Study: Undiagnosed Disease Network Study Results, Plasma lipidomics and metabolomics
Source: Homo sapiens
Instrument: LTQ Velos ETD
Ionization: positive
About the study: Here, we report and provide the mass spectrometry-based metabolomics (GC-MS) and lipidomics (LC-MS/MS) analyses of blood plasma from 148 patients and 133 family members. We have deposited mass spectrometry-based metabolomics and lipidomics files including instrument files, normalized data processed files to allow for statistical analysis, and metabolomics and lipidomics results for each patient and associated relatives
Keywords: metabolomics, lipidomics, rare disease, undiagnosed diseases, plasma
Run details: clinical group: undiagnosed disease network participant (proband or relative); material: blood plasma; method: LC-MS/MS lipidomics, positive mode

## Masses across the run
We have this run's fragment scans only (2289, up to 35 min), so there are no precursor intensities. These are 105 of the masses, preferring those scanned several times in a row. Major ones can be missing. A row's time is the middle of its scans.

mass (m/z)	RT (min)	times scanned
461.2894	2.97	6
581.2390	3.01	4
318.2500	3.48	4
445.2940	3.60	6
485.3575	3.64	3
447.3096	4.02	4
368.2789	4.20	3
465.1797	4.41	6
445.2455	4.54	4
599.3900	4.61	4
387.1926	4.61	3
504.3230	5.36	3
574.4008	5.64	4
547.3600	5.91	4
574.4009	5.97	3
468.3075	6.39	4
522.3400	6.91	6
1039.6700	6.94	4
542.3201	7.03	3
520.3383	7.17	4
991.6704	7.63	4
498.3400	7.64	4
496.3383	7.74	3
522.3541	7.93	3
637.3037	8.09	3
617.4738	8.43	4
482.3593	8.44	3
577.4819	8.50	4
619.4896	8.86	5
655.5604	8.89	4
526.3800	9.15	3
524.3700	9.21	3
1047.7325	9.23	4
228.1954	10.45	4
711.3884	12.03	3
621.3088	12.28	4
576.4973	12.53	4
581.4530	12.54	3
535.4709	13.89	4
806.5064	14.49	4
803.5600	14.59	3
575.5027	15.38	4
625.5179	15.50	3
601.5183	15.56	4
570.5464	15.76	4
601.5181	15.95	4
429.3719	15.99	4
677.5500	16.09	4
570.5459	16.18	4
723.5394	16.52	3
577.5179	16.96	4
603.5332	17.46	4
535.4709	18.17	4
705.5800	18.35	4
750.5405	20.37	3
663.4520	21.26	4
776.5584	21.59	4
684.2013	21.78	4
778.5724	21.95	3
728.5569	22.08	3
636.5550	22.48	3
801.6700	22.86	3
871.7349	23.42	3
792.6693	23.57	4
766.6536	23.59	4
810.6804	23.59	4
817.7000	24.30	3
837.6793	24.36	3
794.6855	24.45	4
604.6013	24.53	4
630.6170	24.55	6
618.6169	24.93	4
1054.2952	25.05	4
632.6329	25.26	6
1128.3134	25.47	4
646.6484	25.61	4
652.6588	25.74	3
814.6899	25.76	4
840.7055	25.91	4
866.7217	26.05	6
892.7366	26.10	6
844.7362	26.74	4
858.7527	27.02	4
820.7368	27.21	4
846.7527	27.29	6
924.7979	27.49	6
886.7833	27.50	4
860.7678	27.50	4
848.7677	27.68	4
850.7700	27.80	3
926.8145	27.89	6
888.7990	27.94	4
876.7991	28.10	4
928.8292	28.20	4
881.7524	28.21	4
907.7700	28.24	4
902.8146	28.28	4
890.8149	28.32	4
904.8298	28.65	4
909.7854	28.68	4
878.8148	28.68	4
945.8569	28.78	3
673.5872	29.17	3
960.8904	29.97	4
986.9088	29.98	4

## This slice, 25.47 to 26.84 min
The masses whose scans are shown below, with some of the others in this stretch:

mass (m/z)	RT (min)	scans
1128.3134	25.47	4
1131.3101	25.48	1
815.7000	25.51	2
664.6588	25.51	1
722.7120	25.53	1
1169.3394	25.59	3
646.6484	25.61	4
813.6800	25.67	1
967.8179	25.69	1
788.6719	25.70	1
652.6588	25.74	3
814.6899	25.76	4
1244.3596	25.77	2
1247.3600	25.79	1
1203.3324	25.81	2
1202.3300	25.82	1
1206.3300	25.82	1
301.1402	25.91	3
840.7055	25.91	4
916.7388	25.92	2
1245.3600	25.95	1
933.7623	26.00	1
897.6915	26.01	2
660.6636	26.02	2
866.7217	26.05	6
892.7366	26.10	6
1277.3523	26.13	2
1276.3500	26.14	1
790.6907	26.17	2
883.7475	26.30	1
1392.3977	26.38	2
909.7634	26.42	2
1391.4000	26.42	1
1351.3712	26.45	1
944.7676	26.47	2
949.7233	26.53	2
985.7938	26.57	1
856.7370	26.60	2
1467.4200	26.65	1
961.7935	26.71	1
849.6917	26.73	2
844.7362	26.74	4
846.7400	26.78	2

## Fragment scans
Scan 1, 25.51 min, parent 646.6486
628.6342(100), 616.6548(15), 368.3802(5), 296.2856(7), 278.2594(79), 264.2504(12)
Tentative composition C43H84NO2+. This scan alone may not settle the call.

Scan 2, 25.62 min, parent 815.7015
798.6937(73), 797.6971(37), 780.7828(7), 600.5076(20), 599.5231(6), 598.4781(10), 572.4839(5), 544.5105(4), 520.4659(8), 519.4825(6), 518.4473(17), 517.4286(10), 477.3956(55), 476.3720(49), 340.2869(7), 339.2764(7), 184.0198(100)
Tentative composition C47H96N2O6P+. This scan alone may not settle the call. Estimated probability 0.59.

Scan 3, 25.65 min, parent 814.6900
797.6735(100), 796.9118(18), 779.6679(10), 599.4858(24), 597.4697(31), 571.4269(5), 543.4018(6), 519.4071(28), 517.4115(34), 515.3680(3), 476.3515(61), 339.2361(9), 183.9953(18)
Tentative composition C51H92NO6+.

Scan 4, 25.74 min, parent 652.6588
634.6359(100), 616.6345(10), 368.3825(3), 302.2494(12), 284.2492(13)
Composition C42H86NO3+; not identified further. Some main peaks are unassigned, so the spectrum may be mixed.

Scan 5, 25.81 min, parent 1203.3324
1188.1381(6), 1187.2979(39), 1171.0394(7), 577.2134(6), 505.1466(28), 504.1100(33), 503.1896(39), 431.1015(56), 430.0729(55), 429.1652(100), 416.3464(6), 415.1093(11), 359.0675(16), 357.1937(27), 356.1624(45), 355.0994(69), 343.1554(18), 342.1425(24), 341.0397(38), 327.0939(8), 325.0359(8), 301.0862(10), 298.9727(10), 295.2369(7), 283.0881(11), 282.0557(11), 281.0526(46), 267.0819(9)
Likely siloxane background ion. This scan alone may not settle the call. Estimated probability 0.93.

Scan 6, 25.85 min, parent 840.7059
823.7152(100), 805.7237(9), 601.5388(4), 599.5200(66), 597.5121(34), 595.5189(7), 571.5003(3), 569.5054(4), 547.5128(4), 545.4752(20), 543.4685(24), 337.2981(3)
Tentative composition C53H94NO6+.

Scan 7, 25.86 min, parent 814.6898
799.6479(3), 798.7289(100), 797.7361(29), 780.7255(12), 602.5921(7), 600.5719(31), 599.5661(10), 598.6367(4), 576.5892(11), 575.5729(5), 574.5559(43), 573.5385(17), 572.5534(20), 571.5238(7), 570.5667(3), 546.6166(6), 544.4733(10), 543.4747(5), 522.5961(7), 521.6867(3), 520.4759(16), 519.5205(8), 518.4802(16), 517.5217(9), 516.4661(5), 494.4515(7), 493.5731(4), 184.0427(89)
Tentative composition C51H92NO6+. Some main peaks are unassigned, so the spectrum may be mixed.

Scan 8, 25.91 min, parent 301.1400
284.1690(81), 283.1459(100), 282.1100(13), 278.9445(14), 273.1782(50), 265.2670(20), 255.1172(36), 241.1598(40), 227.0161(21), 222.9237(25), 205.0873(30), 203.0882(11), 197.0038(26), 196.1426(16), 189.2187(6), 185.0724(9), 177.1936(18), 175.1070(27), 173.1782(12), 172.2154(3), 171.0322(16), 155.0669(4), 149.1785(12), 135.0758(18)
Tentative composition C16H22NaO4+. This scan alone may not settle the call. Some main peaks are unassigned, so the spectrum may be mixed.

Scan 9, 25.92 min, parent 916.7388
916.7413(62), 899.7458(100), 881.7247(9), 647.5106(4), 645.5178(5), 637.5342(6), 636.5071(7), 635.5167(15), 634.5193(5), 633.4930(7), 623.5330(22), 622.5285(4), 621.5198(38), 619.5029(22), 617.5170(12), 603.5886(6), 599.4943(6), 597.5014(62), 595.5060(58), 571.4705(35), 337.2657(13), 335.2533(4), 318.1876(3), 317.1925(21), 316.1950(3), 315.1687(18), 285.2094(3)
Tentative composition C59H98NO6+.

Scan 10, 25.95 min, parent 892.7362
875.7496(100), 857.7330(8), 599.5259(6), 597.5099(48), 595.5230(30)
Tentative composition C57H98NO6+. This scan alone may not settle the call. Some main peaks are unassigned, so the spectrum may be mixed.

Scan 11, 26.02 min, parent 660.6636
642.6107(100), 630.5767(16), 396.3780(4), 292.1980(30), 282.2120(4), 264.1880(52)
Composition C44H86NO2+; not identified further. This scan alone may not settle the call. Some main peaks are unassigned, so the spectrum may be mixed.

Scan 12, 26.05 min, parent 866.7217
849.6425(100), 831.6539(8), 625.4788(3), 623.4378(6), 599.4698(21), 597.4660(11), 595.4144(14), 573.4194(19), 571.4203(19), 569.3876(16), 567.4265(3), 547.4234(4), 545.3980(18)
Tentative composition C55H96NO6+. Some main peaks are unassigned, so the spectrum may be mixed.

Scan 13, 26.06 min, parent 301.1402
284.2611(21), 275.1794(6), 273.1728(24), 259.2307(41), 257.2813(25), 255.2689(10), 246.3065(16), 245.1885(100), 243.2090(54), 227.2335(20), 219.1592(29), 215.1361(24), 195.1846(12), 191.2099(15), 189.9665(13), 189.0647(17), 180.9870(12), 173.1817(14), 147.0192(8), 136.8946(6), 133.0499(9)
Tentative composition C16H22NaO4+. This scan alone may not settle the call. Some main peaks are unassigned, so the spectrum may be mixed.

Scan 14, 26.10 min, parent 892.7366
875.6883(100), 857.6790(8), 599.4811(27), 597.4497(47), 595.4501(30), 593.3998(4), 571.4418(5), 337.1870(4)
Tentative composition C57H98NO6+. Some main peaks are unassigned, so the spectrum may be mixed.

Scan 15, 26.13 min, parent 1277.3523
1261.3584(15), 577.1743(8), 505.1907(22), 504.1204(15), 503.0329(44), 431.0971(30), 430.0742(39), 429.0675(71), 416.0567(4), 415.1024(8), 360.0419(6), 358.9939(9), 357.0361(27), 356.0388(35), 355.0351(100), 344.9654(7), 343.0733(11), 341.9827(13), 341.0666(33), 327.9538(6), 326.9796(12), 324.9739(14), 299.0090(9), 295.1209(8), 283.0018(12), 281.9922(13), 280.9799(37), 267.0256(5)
Likely siloxane background ion. This scan alone may not settle the call. Estimated probability 0.93.

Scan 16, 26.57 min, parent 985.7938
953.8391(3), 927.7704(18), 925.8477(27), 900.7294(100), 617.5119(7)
Tentative composition C63H105N2O6+. This ion alone may not settle the call. Estimated probability 0.68.

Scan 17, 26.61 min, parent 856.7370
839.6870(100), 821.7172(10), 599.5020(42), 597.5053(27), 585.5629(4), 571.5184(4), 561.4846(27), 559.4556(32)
Composition C54H98NO6+; not identified further.

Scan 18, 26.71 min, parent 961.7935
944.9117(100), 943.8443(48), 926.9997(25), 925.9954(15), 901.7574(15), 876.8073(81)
Tentative composition C61H105N2O6+. This ion alone may not settle the call. Some main peaks are unassigned, so the spectrum may be mixed.

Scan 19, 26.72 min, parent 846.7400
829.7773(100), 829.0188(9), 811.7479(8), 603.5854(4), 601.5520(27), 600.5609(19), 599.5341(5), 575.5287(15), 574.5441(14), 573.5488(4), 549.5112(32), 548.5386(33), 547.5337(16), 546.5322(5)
Tentative composition C53H98NO6+. The selected precursor is its M+2 isotope peak.

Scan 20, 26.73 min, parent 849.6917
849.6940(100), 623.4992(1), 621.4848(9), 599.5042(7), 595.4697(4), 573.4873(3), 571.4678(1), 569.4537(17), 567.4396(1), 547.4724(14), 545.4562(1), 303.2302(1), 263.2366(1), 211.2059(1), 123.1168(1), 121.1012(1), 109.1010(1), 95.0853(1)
Tentative composition C53H94NaO6+.

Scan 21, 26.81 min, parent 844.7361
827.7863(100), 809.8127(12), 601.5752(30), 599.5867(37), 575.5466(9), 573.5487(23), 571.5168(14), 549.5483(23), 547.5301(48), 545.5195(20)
Composition C53H98NO6+; not identified further. This scan alone may not settle the call.

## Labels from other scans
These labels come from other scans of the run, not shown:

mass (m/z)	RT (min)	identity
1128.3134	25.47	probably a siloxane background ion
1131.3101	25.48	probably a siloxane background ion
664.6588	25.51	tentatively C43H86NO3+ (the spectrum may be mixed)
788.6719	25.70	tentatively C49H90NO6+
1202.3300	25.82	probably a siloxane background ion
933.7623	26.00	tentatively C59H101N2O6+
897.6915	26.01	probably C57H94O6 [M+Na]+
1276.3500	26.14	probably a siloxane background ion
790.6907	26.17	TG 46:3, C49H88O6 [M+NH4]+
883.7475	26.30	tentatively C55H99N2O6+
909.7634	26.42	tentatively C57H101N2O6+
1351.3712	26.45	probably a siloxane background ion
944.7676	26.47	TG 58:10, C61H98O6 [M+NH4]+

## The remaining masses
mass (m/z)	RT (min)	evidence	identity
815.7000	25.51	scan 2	tentatively C47H96N2O6P+
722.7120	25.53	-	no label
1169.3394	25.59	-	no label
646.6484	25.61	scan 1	tentatively C43H84NO2+
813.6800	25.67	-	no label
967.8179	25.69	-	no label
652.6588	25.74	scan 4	probably C42H86NO3+ (the spectrum may be mixed)
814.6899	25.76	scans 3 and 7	tentatively C51H92NO6+
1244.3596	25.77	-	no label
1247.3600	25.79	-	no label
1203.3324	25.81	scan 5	probably a siloxane background ion
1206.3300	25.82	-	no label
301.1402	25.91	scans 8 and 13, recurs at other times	tentatively C16H22NaO4+ (the spectrum may be mixed) (perhaps background, or a peak's tail)
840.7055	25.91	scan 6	tentatively C53H94NO6+
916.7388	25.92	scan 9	tentatively C59H98NO6+
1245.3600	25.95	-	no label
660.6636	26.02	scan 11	probably C44H86NO2+ (the spectrum may be mixed)
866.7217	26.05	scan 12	tentatively C55H96NO6+ (the spectrum may be mixed)
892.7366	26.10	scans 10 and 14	tentatively C57H98NO6+ (the spectrum may be mixed)
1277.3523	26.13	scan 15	probably a siloxane background ion
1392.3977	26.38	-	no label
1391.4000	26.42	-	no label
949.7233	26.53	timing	probably [M+Na]+ of the molecule that gives 944.7676 (TG 58:10)
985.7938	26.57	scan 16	tentatively C63H105N2O6+
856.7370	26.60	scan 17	probably C54H98NO6+
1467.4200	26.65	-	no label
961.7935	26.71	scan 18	tentatively C61H105N2O6+ (the spectrum may be mixed)
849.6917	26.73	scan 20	tentatively C53H94NaO6+
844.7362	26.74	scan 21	probably C53H98NO6+
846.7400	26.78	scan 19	perhaps an isotope peak of C53H98NO6+

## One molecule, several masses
- At 26.47 min, 2 masses probably come from one molecule, TG 58:10 (C61H98O6): 944.7676 [M+NH4]+ and 949.7233 [M+Na]+.